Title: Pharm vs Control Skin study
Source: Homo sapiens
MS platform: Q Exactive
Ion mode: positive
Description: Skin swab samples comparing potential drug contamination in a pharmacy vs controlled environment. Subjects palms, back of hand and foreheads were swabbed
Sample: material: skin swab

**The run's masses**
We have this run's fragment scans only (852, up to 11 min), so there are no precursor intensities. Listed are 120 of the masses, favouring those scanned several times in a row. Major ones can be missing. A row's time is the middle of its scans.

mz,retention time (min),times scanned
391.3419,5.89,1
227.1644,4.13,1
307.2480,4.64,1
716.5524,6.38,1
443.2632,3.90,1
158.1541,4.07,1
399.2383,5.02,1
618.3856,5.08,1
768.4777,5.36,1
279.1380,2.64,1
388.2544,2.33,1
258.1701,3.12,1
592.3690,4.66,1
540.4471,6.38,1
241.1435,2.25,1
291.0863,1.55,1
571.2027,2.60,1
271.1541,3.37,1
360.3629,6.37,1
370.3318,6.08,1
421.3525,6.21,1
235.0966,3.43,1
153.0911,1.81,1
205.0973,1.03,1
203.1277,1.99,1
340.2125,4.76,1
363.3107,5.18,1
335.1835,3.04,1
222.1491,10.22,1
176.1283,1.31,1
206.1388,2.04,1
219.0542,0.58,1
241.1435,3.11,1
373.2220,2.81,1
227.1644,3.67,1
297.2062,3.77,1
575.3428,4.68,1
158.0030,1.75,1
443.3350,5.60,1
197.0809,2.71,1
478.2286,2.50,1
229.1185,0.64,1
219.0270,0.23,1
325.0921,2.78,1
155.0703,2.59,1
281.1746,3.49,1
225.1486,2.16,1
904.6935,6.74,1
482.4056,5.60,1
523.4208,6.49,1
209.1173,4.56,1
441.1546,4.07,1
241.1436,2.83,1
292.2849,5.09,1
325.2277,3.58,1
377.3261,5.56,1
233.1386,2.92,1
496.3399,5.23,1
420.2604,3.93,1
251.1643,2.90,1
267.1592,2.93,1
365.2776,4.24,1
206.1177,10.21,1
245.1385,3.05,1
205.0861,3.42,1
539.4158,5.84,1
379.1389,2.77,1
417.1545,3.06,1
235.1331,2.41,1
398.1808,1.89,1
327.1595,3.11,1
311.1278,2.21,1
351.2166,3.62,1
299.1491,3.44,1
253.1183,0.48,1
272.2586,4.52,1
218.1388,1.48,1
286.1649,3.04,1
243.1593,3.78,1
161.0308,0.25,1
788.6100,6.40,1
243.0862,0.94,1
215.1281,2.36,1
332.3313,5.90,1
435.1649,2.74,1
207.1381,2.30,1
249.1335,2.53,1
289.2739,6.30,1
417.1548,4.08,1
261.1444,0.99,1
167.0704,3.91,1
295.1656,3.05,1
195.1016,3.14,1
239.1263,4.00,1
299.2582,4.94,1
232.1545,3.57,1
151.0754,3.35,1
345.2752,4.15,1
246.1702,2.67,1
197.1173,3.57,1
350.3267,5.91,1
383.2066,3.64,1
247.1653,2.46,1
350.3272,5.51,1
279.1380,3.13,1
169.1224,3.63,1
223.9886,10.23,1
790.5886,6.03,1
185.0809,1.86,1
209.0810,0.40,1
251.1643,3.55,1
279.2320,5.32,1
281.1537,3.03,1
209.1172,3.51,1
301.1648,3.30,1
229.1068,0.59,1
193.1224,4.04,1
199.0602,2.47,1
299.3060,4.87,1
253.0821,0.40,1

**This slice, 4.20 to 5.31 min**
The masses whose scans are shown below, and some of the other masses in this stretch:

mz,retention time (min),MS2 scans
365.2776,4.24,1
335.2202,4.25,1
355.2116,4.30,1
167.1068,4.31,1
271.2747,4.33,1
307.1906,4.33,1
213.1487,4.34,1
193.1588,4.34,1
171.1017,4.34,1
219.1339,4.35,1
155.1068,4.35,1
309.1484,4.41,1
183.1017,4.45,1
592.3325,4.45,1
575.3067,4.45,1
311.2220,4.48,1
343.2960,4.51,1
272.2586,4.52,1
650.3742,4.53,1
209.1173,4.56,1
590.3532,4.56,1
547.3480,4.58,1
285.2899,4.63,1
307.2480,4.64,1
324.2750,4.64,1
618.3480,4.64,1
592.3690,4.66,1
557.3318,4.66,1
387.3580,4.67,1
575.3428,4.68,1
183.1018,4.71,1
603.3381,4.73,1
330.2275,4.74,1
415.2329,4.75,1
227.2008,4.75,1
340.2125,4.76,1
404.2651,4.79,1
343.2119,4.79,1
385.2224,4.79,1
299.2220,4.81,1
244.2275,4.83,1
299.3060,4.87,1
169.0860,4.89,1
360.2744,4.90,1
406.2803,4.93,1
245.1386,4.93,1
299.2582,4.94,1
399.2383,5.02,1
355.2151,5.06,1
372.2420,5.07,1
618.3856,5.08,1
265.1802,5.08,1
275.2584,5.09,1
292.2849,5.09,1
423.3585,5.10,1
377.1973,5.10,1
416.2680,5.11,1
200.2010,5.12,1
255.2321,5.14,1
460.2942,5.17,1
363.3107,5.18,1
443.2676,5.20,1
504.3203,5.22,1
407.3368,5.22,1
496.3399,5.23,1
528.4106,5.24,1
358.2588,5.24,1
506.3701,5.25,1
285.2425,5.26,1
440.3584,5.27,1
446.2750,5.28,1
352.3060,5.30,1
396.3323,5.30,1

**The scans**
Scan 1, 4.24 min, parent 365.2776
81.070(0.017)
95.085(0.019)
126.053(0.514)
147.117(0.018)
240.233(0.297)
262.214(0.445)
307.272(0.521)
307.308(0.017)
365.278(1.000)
[M+Na]+ of C19H38N2O3: Lauramidopropyl betaine, CCCCCCCCCCCC(=O)NCCC[N+](C)(C)CC(=O)[O-], or an isomer much like it. Likely class: Carboxylic acids and derivatives.
Peaks:
365.278 C19H38N2NaO3+ precursor
307.272 C17H36N2NaO+ loss of C2H2O2
262.214 C15H29NNaO+ loss of C4H9NO2
240.233 C15H30NO+ loss of C4H8NNaO2
126.053 C4H9NNaO2+

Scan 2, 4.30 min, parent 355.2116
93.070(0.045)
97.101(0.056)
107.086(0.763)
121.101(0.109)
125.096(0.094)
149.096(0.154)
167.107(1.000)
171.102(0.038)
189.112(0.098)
C19H31O6+; most likely C19H30O6 as [M+H]+. No structure assigned.
Peaks:
189.112 C9H17O4+ loss of C10H14O2
167.107 C10H15O2+ loss of C9H16O4
149.096 C10H13O+
125.096 C8H13O+
121.101 C9H13+
107.086 C8H11+
97.101 C7H13+
93.070 C7H9+

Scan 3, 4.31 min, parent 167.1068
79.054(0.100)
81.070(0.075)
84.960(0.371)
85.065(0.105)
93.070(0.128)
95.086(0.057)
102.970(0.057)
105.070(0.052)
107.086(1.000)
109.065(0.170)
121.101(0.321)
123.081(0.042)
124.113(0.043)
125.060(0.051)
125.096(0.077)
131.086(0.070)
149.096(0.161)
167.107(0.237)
Ion formula C10H15O2+; adduct and structure open.
Peaks:
167.107 C10H15O2+ precursor
149.096 C10H13O+ loss of H2O
131.086 C10H11+ loss of 2 H2O
125.096 C8H13O+ loss of C2H2O
125.060 C7H9O2+ loss of C3H6
123.081 C8H11O+ loss of C2H4O
121.101 C9H13+ loss of CH2O2
109.065 C7H9O+ loss of C3H6O
107.086 C8H11+ loss of C2H4O2
105.070 C8H9+ loss of C2H6O2
95.086 C7H11+ loss of C3H4O2
93.070 C7H9+ loss of C3H6O2
85.065 C5H9O+ loss of C5H6O
81.070 C6H9+ loss of C4H6O2
79.054 C6H7+ loss of C4H8O2

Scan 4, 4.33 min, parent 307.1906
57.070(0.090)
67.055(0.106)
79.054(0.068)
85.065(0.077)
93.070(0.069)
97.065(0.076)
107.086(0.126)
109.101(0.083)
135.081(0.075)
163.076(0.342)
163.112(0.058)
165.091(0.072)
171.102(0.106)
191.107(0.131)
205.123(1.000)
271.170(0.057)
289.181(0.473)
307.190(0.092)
Ion formula C18H27O4+; adduct and structure open.
Peaks:
307.190 C18H27O4+ precursor
289.181 C18H25O3+ loss of H2O
271.170 C18H23O2+ loss of 2 H2O
205.123 C13H17O2+ loss of C5H10O2
191.107 C12H15O2+ loss of C6H12O2
171.102 C9H15O3+ loss of C9H12O
165.091 C10H13O2+ loss of C8H14O2
163.112 C11H15O+ loss of C7H12O3
163.076 C10H11O2+ loss of C8H16O2
135.081 C9H11O+ loss of C9H16O3
109.101 C8H13+ loss of C10H14O4
107.086 C8H11+
97.065 C6H9O+
93.070 C7H9+
85.065 C5H9O+
79.054 C6H7+
67.055 C5H7+
57.070 C4H9+

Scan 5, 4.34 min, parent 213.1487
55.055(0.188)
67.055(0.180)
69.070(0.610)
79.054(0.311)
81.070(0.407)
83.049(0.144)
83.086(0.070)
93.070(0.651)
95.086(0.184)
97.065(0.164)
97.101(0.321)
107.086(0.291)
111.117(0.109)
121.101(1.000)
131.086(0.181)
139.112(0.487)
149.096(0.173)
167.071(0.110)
Ion formula C12H21O3+; adduct and structure open.
Peaks:
149.096 C10H13O+
139.112 C9H15O+ loss of C3H6O2
131.086 C10H11+
121.101 C9H13+ loss of C3H8O3
111.117 C8H15+ loss of C4H6O3
107.086 C8H11+ loss of C4H10O3
97.101 C7H13+ loss of C5H8O3
97.065 C6H9O+ loss of C6H12O2
95.086 C7H11+ loss of C5H10O3
93.070 C7H9+ loss of C5H12O3
83.086 C6H11+ loss of C6H10O3
83.049 C5H7O+ loss of C7H14O2
81.070 C6H9+ loss of C6H12O3
79.054 C6H7+ loss of C6H14O3
69.070 C5H9+ loss of C7H12O3
67.055 C5H7+ loss of C7H14O3
55.055 C4H7+ loss of C8H14O3

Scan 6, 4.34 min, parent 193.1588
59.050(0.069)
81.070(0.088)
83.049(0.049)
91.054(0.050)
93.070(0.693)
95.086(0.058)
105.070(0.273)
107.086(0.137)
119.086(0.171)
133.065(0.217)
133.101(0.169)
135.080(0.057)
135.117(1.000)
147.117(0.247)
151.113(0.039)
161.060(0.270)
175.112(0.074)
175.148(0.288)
C13H21O+; most likely C13H20O as [M+H]+. No structure assigned. Likely class: Prenol lipids.
Peaks:
175.148 C13H19+ loss of H2O
147.117 C11H15+ loss of C2H6O
135.117 C10H15+ loss of C3H6O
135.080 C9H11O+ loss of C4H10
133.101 C10H13+ loss of C3H8O
119.086 C9H11+ loss of C4H10O
107.086 C8H11+ loss of C5H10O
105.070 C8H9+ loss of C5H12O
95.086 C7H11+ loss of C6H10O
93.070 C7H9+ loss of C6H12O
91.054 C7H7+ loss of C6H14O
83.049 C5H7O+ loss of C8H14
81.070 C6H9+ loss of C7H12O
59.050 C3H7O+ loss of C10H14
Ranked candidates for C13H20O [M+H]+:
1-(3-methyl-6-prop-1-en-2-ylcyclohex-2-en-1-yl)propan-2-one, C=C(C)C1CCC(C)=CC1CC(C)=O, p=29%
4-(6,6-dimethyl-2-bicyclo[3.1.1]hept-2-enyl)butan-2-one, CC(=O)CCC1=CCC2CC1C2(C)C, p=12%
CC(=O)CCC1=C(C)C=CCC1(C)C, p=12%
.beta.-Pinene, 3-(acetylmethyl)-, C=C1C(CC(C)=O)CC2CC1C2(C)C, p=6%
1-(3,7,7-trimethyl-2-bicyclo[4.1.0]hept-3-enyl)propan-2-one, CC(=O)CC1C(C)=CCC2C1C2(C)C, p=5%
not listed, p=36%

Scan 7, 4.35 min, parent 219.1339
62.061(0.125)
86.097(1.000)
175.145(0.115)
Ion formula C9H19N2O4+; adduct and structure open. Likely class: Carboxylic acids and derivatives.
Peaks:
175.145 C8H19N2O2+ loss of CO2
86.097 C5H12N+ loss of C4H7NO4
62.061 C2H8NO+ loss of C7H11NO3

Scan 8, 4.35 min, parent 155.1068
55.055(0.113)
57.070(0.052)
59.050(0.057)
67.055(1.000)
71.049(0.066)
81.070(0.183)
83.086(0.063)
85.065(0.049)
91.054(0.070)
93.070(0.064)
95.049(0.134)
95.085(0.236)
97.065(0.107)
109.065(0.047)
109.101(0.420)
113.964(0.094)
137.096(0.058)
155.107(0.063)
C9H15O2+; most likely C9H14O2 as [M+H]+. No structure assigned.
Peaks:
155.107 C9H15O2+ precursor
137.096 C9H13O+ loss of H2O
109.101 C8H13+ loss of CH2O2
109.065 C7H9O+ loss of C2H6O
97.065 C6H9O+ loss of C3H6O
95.085 C7H11+ loss of C2H4O2
95.049 C6H7O+ loss of C3H8O
93.070 C7H9+ loss of C2H6O2
91.054 C7H7+
85.065 C5H9O+ loss of C4H6O
83.086 C6H11+ loss of C3H4O2
81.070 C6H9+ loss of C3H6O2
71.049 C4H7O+ loss of C5H8O
67.055 C5H7+ loss of C4H8O2
59.050 C3H7O+ loss of C6H8O
57.070 C4H9+ loss of C5H6O2
55.055 C4H7+ loss of C5H8O2

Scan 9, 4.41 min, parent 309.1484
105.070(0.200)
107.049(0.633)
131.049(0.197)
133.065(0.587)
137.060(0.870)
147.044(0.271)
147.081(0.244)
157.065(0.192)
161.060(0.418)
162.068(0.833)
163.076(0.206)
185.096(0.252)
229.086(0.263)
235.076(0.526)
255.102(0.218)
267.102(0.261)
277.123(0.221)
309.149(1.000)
Ion formula C20H21O3+; adduct and structure open.
Peaks:
309.149 C20H21O3+ precursor
277.123 C19H17O2+ loss of CH4O
267.102 C17H15O3+ loss of C3H6
255.102 C16H15O3+ loss of C4H6
235.076 C16H11O2+ loss of C4H10O
229.086 C14H13O3+ loss of C6H8
185.096 C13H13O+ loss of C7H8O2
163.076 C10H11O2+ loss of C10H10O
162.068 C10H10O2+•
161.060 C10H9O2+ loss of C10H12O
157.065 C11H9O+ loss of C9H12O2
147.081 C10H11O+ loss of C10H10O2
147.044 C9H7O2+ loss of C11H14O
137.060 C8H9O2+ loss of C12H12O
133.065 C9H9O+ loss of C11H12O2
131.049 C9H7O+ loss of C11H14O2
107.049 C7H7O+
105.070 C8H9+

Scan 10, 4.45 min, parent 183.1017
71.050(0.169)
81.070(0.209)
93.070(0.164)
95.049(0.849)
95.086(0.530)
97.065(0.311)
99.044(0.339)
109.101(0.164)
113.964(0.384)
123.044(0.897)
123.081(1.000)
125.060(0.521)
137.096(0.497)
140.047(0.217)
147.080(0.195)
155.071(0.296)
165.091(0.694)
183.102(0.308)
Ion formula C10H15O3+; adduct and structure open.
Peaks:
183.102 C10H15O3+ precursor
165.091 C10H13O2+ loss of H2O
155.071 C8H11O3+ loss of C2H4
147.080 C10H11O+ loss of 2 H2O
140.047 C7H8O3+•
137.096 C9H13O+ loss of CH2O2
125.060 C7H9O2+ loss of C3H6O
123.081 C8H11O+ loss of C2H4O2
123.044 C7H7O2+ loss of C3H8O
109.101 C8H13+ loss of C2H2O3
99.044 C5H7O2+ loss of C5H8O
97.065 C6H9O+ loss of C4H6O2
95.086 C7H11+ loss of C3H4O3
95.049 C6H7O+ loss of C4H8O2
93.070 C7H9+ loss of C3H6O3
81.070 C6H9+ loss of C4H6O3
71.050 C4H7O+ loss of C6H8O2

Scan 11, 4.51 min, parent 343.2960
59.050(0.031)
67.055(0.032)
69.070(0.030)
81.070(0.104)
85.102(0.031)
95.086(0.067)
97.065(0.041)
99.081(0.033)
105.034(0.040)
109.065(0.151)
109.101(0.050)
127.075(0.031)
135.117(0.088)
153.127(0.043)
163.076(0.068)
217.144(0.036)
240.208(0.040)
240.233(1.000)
Ion formula C19H39N2O3+; adduct and structure open. Likely class: Carboxylic acids and derivatives.
Peaks:
240.233 C15H30NO+ loss of C4H9NO2
163.076 C10H11O2+
153.127 C10H17O+ loss of C9H22N2O2
135.117 C10H15+
109.101 C8H13+
109.065 C7H9O+
105.034 C7H5O+
97.065 C6H9O+
95.086 C7H11+
81.070 C6H9+

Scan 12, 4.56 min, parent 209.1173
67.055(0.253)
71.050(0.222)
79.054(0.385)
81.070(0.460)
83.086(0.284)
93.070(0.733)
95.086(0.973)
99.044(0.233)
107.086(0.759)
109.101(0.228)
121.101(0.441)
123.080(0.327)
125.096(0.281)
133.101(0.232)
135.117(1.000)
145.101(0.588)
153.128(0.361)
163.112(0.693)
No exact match. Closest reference: Dihydroactinidiolide, CC1(C)CCCC2(C)OC(=O)C=C12 ([M+H]+ 181.1223), shifted by +27.9949 (+CO). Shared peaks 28, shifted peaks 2. So [M+H]+ of C12H16O3. Treat the relationship as a lead only.
Peaks:
163.112 C11H15O+ loss of CH2O2
153.128 C10H17O+ loss of C2O2
145.101 C11H13+ loss of CH2O2 + H2O
135.117 C10H15+ loss of C2H2O3
123.080 C8H11O+ loss of C4H6O2
121.101 C9H13+ loss of C3H4O3
109.101 C8H13+ loss of C4H4O3
107.086 C8H11+ loss of C4H6O3
95.086 C7H11+ loss of C5H6O3
93.070 C7H9+ loss of C5H8O3
81.070 C6H9+ loss of C6H8O3
79.054 C6H7+ loss of C6H10O3
71.050 C4H7O+ loss of C8H10O2
67.055 C5H7+ loss of C7H10O3

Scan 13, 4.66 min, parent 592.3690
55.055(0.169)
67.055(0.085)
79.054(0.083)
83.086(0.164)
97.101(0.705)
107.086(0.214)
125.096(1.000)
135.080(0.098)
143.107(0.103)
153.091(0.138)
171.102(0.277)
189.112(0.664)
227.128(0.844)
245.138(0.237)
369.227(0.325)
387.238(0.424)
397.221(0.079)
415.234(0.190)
C29H54NO11+; most likely C29H50O11 as [M+NH4]+. No structure assigned.
Peaks:
415.234 C21H35O8+ loss of C8H19NO3
387.238 C20H35O7+
369.227 C20H33O6+
245.138 C12H21O5+
227.128 C12H19O4+
189.112 C9H17O4+
171.102 C9H15O3+
153.091 C9H13O2+
143.107 C8H15O2+
135.080 C9H11O+
125.096 C8H13O+
107.086 C8H11+
97.101 C7H13+
83.086 C6H11+
79.054 C6H7+
67.055 C5H7+
55.055 C4H7+

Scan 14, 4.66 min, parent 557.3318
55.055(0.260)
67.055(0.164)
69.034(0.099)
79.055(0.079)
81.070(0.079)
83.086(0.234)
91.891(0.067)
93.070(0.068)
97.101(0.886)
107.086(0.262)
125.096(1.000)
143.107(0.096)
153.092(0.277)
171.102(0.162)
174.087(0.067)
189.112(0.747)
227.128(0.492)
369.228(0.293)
Elutes with scan 13, and the two masses fit one molecule, C29H50O11, as [M+NH4]+ there and [M+H-H2O]+ here. So this ion is probably C29H49O10+.
Peaks:
369.228 C20H33O6+ loss of C9H16O4
227.128 C12H19O4+
189.112 C9H17O4+
171.102 C9H15O3+
153.092 C9H13O2+
143.107 C8H15O2+
125.096 C8H13O+
107.086 C8H11+
97.101 C7H13+
93.070 C7H9+
83.086 C6H11+
81.070 C6H9+
79.055 C6H7+
69.034 C4H5O+
67.055 C5H7+
55.055 C4H7+

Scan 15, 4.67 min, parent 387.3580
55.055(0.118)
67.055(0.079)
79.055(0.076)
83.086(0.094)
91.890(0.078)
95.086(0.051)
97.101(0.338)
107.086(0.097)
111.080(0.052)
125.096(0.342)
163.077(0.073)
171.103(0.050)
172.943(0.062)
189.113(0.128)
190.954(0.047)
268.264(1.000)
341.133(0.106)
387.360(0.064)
Ion formula probably C22H47N2O3+.
Peaks:
387.360 C22H47N2O3+ precursor
268.264 C17H34NO+ loss of C5H13NO2
125.096 C8H13O+
111.080 C7H11O+
107.086 C8H11+
97.101 C7H13+
95.086 C7H11+
83.086 C6H11+
79.055 C6H7+
67.055 C5H7+
55.055 C4H7+

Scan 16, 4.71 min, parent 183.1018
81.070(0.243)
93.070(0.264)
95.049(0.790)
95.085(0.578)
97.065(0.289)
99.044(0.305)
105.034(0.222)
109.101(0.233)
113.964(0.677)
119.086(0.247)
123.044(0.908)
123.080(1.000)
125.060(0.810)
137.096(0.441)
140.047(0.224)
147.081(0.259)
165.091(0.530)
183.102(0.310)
Ion formula C10H15O3+; adduct and structure open.
Peaks:
183.102 C10H15O3+ precursor
165.091 C10H13O2+ loss of H2O
147.081 C10H11O+ loss of 2 H2O
140.047 C7H8O3+•
137.096 C9H13O+ loss of CH2O2
125.060 C7H9O2+ loss of C3H6O
123.080 C8H11O+ loss of C2H4O2
123.044 C7H7O2+ loss of C3H8O
119.086 C9H11+ loss of CH2O2 + H2O
109.101 C8H13+ loss of C2H2O3
105.034 C7H5O+
99.044 C5H7O2+ loss of C5H8O
97.065 C6H9O+ loss of C4H6O2
95.085 C7H11+ loss of C3H4O3
95.049 C6H7O+ loss of C4H8O2
93.070 C7H9+ loss of C3H6O3
81.070 C6H9+ loss of C4H6O3

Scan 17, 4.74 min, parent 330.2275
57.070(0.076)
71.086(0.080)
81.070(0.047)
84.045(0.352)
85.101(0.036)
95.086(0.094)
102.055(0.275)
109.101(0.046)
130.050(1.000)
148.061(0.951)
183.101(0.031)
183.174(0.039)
glutamate dodecanoic acid, C17H31NO5, [M+H]+, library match (level 2). SMILES CCCCCCCCCCCC(=O)NC(CCC(=O)O)C(=O)O The spectrum does not place double bonds or branches.
Peaks:
183.174 C12H23O+ loss of C5H9NO4
148.061 C5H10NO4+ loss of C12H22O
130.050 C5H8NO3+
109.101 C8H13+
102.055 C4H8NO2+
95.086 C7H11+
85.101 C6H13+
84.045 C4H6NO+
81.070 C6H9+
71.086 C5H11+
57.070 C4H9+

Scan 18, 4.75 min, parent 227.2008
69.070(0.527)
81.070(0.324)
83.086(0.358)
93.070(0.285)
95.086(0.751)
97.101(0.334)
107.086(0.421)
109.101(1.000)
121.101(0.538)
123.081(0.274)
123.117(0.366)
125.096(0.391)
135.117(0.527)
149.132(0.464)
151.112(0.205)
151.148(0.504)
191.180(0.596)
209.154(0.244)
C14H27O2+; most likely C14H26O2 as [M+H]+. No structure assigned.
Peaks:
191.180 C14H23+ loss of 2 H2O
151.148 C11H19+ loss of C3H8O2
149.132 C11H17+
125.096 C8H13O+ loss of C6H14O
123.117 C9H15+ loss of C5H12O2
123.081 C8H11O+
121.101 C9H13+
109.101 C8H13+ loss of C6H14O2
107.086 C8H11+
97.101 C7H13+ loss of C7H14O2
95.086 C7H11+ loss of C7H16O2
93.070 C7H9+
83.086 C6H11+ loss of C8H16O2
81.070 C6H9+ loss of C8H18O2
69.070 C5H9+ loss of C9H18O2

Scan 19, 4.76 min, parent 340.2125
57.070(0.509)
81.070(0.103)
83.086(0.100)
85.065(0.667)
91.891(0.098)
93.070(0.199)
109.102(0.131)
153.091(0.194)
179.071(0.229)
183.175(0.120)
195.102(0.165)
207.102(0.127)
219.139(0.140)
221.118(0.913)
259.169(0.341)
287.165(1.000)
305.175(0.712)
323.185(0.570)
C18H30NO5+; most likely C18H26O5 as [M+NH4]+. No structure assigned.
Peaks:
323.185 C18H27O5+ loss of NH3
305.175 C18H25O4+ loss of H2O + NH3
287.165 C18H23O3+ loss of 2 H2O + NH3
259.169 C17H23O2+
221.118 C13H17O3+ loss of C5H13NO2
219.139 C14H19O2+ loss of C4H11NO3
207.102 C12H15O3+ loss of C6H15NO2
195.102 C11H15O3+ loss of C7H15NO2
183.175 C12H23O+ loss of C6H7NO4
179.071 C10H11O3+ loss of C8H19NO2
153.091 C9H13O2+ loss of C9H17NO3
109.102 C8H13+
93.070 C7H9+
85.065 C5H9O+
83.086 C6H11+
81.070 C6H9+
57.070 C4H9+

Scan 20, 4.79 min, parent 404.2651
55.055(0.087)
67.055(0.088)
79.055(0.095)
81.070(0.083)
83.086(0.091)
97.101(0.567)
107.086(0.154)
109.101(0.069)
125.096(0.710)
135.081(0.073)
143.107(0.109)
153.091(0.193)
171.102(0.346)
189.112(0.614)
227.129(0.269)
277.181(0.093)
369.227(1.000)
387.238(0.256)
C20H38NO7+; most likely C20H34O7 as [M+NH4]+. No structure assigned.
Peaks:
387.238 C20H35O7+ loss of NH3
369.227 C20H33O6+ loss of H2O + NH3
277.181 C17H25O3+
227.129 C12H19O4+ loss of C8H19NO3
189.112 C9H17O4+
171.102 C9H15O3+
153.091 C9H13O2+
143.107 C8H15O2+
135.081 C9H11O+
125.096 C8H13O+
109.101 C8H13+
107.086 C8H11+
97.101 C7H13+
83.086 C6H11+
81.070 C6H9+
79.055 C6H7+
67.055 C5H7+
55.055 C4H7+

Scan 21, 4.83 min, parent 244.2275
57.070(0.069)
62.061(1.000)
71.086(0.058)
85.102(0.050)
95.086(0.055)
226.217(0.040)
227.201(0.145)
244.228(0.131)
Putatively N-lauroylethanolamine (C14H29NO2, [M+H]+): CCCCCCCCCCCC(=O)NCCO In shorthand, NAE 12:0. Chain isomers are possible.
Peaks:
244.228 C14H30NO2+ precursor
227.201 C14H27O2+ loss of NH3
226.217 C14H28NO+ loss of H2O
95.086 C7H11+
71.086 C5H11+ loss of C9H19NO2
62.061 C2H8NO+ loss of C12H22O
57.070 C4H9+ loss of C10H21NO2

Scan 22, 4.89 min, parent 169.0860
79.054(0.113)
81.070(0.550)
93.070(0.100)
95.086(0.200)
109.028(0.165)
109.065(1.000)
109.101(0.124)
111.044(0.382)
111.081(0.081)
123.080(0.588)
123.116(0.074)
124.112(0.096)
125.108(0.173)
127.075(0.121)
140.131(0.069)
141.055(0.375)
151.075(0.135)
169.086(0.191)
C9H13O3+; most likely C9H12O3 as [M+H]+. No structure assigned.
Peaks:
169.086 C9H13O3+ precursor
151.075 C9H11O2+ loss of H2O
141.055 C7H9O3+ loss of C2H4
127.075 C7H11O2+ loss of C2H2O
123.080 C8H11O+ loss of CH2O2
111.081 C7H11O+ loss of C2H2O2
111.044 C6H7O2+ loss of C3H6O
109.065 C7H9O+ loss of C2H4O2
109.028 C6H5O2+ loss of C3H8O
95.086 C7H11+ loss of C2H2O3
93.070 C7H9+ loss of C2H4O3
81.070 C6H9+ loss of C3H4O3
79.054 C6H7+ loss of C3H6O3
Ranked candidates for C9H12O3 [M+H]+:
3-methyl-2-(3-oxobutyl)-2H-furan-5-one, CC(=O)CCC1OC(=O)C=C1C, p=24%
CC(=O)CCC1=C(C)COC1=O (in silico), p=8%
3,5-dimethyl-5-(2-oxopropyl)furan-2-one, CC(=O)CC1(C)C=C(C)C(=O)O1, p=5%
2-(3-oxobutyl)cyclopentane-1,3-dione, CC(=O)CCC1C(=O)CCC1=O, p=3%
not listed, p=60%

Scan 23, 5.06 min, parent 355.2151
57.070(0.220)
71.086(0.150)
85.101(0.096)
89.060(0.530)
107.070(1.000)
Likely 2-(2-dodecoxyethoxy)ethyl hydrogen sulfate, CCCCCCCCCCCCOCCOCCOS(=O)(=O)O or a close isomer (C16H34O6S, [M+H]+). Likely class: Organic sulfuric acids and derivatives.
Peaks:
107.070 C4H11O3+
89.060 C4H9O2+
85.101 C6H13+
71.086 C5H11+
57.070 C4H9+

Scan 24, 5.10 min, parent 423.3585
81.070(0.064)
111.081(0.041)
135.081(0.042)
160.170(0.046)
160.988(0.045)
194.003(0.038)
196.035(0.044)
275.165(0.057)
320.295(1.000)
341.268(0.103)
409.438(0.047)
Ion formula probably C25H47N2O3+.
Peaks:
320.295 C21H38NO+ loss of C4H9NO2
160.170 C9H22NO+
135.081 C9H11O+
111.081 C7H11O+
81.070 C6H9+

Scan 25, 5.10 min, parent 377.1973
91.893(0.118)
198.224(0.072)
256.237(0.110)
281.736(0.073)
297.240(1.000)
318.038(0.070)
Appears at about the same time as scan 23, and together they fit one molecule, C16H34O6S, as [M+H]+ there and [M+Na]+ here. So this ion is probably C16H34NaO6S+.
Peaks:
297.240 C16H34NaO3+ loss of SO3
Ranked candidates for C16H34O6S [M+Na]+:
2-(2-dodecoxyethoxy)ethyl hydrogen sulfate, CCCCCCCCCCCCOCCOCCOS(=O)(=O)O, p=43%
not listed, p=57%

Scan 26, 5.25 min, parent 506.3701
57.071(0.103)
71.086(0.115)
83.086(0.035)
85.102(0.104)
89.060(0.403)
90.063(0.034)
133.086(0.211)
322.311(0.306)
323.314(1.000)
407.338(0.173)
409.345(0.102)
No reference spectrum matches. Formula: undetermined. Small ions: 133.086 C6H13O3+, 89.060 C4H9O2+, 85.102 C6H13+, 71.086 C5H11+.

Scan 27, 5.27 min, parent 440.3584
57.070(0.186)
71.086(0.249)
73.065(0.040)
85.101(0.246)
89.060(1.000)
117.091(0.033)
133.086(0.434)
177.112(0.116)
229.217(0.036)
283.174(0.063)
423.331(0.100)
[M+NH4]+ of C22H46O7; a weak lead is CCCCCCCCCCOCCOCCOCCOCCOCCOCCO or something close to it. Likely class: Organooxygen compounds.
Peaks:
423.331 C22H47O7+ loss of NH3
177.112 C8H17O4+
133.086 C6H13O3+
89.060 C4H9O2+
85.101 C6H13+
71.086 C5H11+
57.070 C4H9+

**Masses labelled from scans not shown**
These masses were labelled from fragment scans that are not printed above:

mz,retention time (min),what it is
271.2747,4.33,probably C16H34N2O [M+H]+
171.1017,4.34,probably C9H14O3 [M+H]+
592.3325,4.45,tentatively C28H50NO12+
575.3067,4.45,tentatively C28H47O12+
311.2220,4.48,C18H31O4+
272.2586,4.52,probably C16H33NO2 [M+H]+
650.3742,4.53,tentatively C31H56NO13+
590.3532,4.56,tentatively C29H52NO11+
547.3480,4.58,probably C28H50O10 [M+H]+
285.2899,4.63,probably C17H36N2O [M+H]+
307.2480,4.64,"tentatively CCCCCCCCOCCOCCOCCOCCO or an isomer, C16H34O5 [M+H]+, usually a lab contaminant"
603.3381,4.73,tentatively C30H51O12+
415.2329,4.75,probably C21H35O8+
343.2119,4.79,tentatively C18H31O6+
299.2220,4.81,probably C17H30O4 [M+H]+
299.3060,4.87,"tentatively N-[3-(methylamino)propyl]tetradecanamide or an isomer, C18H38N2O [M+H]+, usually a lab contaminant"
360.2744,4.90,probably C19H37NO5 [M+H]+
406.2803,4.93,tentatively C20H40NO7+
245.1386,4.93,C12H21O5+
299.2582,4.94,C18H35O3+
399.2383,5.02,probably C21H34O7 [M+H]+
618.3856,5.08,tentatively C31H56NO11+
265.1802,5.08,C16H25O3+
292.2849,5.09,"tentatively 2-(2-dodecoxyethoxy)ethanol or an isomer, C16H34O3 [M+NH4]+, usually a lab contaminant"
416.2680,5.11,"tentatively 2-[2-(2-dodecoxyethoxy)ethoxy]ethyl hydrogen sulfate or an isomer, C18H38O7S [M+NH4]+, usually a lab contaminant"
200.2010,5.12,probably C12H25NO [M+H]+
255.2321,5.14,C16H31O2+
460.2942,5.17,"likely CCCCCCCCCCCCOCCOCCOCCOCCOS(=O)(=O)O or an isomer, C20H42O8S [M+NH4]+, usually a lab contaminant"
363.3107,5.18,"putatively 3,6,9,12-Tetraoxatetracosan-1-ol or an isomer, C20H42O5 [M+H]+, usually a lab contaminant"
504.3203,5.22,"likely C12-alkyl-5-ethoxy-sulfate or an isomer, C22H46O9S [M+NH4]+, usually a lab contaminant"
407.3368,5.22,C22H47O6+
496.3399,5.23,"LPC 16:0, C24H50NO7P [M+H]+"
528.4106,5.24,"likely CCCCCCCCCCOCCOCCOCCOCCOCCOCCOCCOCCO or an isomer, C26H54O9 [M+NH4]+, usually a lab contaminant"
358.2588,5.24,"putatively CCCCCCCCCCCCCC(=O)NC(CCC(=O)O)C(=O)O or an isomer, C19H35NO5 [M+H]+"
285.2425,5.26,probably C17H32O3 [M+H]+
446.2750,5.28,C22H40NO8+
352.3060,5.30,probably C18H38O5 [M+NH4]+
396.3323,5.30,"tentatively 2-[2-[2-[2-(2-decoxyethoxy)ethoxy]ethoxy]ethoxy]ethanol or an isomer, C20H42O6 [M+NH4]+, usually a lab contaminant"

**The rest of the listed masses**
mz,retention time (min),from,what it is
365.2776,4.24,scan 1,"Lauramidopropyl betaine or an isomer, C19H38N2O3 [M+Na]+, usually a lab contaminant"
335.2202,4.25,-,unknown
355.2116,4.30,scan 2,probably C19H30O6 [M+H]+
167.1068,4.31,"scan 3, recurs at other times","C10H15O2+ (perhaps background, or a peak's tail)"
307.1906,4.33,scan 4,C18H27O4+
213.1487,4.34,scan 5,C12H21O3+
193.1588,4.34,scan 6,probably C13H20O [M+H]+
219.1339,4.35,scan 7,C9H19N2O4+
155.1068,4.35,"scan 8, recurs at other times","probably C9H14O2 [M+H]+ (perhaps background, or a peak's tail)"
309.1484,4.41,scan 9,C20H21O3+
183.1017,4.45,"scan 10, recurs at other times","C10H15O3+ (perhaps background, or a peak's tail)"
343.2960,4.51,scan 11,C19H39N2O3+
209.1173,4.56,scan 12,probably C12H16O3 [M+H]+
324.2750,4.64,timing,"probably [M+NH4]+ of the molecule that gives 307.2480 (tentatively CCCCCCCCOCCOCCOCCOCCO or an isomer), usually a lab contaminant"
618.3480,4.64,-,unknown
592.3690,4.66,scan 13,probably C29H50O11 [M+NH4]+
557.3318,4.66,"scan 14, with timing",probably [M+H-H2O]+ of the molecule that gives 592.3690 (C29H50O11)
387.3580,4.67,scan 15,tentatively C22H47N2O3+
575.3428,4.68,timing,probably [M+H]+ of the molecule that gives 592.3690 (C29H50O11)
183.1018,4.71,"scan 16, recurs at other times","C10H15O3+ (perhaps background, or a peak's tail)"
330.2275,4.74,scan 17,"putatively glutamate dodecanoic acid or an isomer, C17H31NO5 [M+H]+"
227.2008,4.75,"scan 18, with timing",probably [M+H-NH3]+ of the molecule that gives 244.2275 (putatively N-lauroylethanolamine or an isomer)
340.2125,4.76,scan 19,probably C18H26O5 [M+NH4]+
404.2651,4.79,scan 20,probably C20H34O7 [M+NH4]+
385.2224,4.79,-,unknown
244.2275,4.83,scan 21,"putatively N-lauroylethanolamine or an isomer, C14H29NO2 [M+H]+"
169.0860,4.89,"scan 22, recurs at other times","probably C9H12O3 [M+H]+ (perhaps background, or a peak's tail)"
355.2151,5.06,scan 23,"likely 2-(2-dodecoxyethoxy)ethyl hydrogen sulfate or an isomer, C16H34O6S [M+H]+, usually a lab contaminant"
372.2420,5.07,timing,"probably [M+NH4]+ of the molecule that gives 355.2151 (likely 2-(2-dodecoxyethoxy)ethyl hydrogen sulfate or an isomer), usually a lab contaminant"
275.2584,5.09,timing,"probably [M+H]+ of the molecule that gives 292.2849 (tentatively 2-(2-dodecoxyethoxy)ethanol or an isomer), usually a lab contaminant"
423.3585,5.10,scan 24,tentatively C25H47N2O3+
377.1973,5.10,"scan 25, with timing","probably [M+Na]+ of the molecule that gives 355.2151 (likely 2-(2-dodecoxyethoxy)ethyl hydrogen sulfate or an isomer), usually a lab contaminant"
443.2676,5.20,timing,"probably [M+H]+ of the molecule that gives 460.2942 (likely CCCCCCCCCCCCOCCOCCOCCOCCOS(=O)(=O)O or an isomer), usually a lab contaminant"
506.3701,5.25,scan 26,unknown
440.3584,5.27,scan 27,"tentatively CCCCCCCCCCOCCOCCOCCOCCOCCOCCO or an isomer, C22H46O7 [M+NH4]+, usually a lab contaminant"

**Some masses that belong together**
- At 4.64 min, 2 masses probably come from one molecule, tentatively CCCCCCCCOCCOCCOCCOCCO or an isomer (C16H34O5), usually a lab contaminant: 307.2480 [M+H]+ and 324.2750 [M+NH4]+.
- At 4.66 min, 3 masses probably come from one molecule, C29H50O11: 592.3690 [M+NH4]+, 575.3428 [M+H]+ and 557.3318 [M+H-H2O]+.
- At 4.83 min, 2 masses probably come from one molecule, putatively N-lauroylethanolamine or an isomer (C14H29NO2): 244.2275 [M+H]+ and 227.2008 [M+H-NH3]+.
- At 5.06 min, 3 masses probably come from one molecule, likely 2-(2-dodecoxyethoxy)ethyl hydrogen sulfate or an isomer (C16H34O6S), usually a lab contaminant: 355.2151 [M+H]+, 377.1973 [M+Na]+ and 372.2420 [M+NH4]+.
- At 5.09 min, 2 masses probably come from one molecule, tentatively 2-(2-dodecoxyethoxy)ethanol or an isomer (C16H34O3), usually a lab contaminant: 292.2849 [M+NH4]+ and 275.2584 [M+H]+.
- At 5.17 min, 2 masses probably come from one molecule, likely CCCCCCCCCCCCOCCOCCOCCOCCOS(=O)(=O)O or an isomer (C20H42O8S), usually a lab contaminant: 460.2942 [M+NH4]+ and 443.2676 [M+H]+.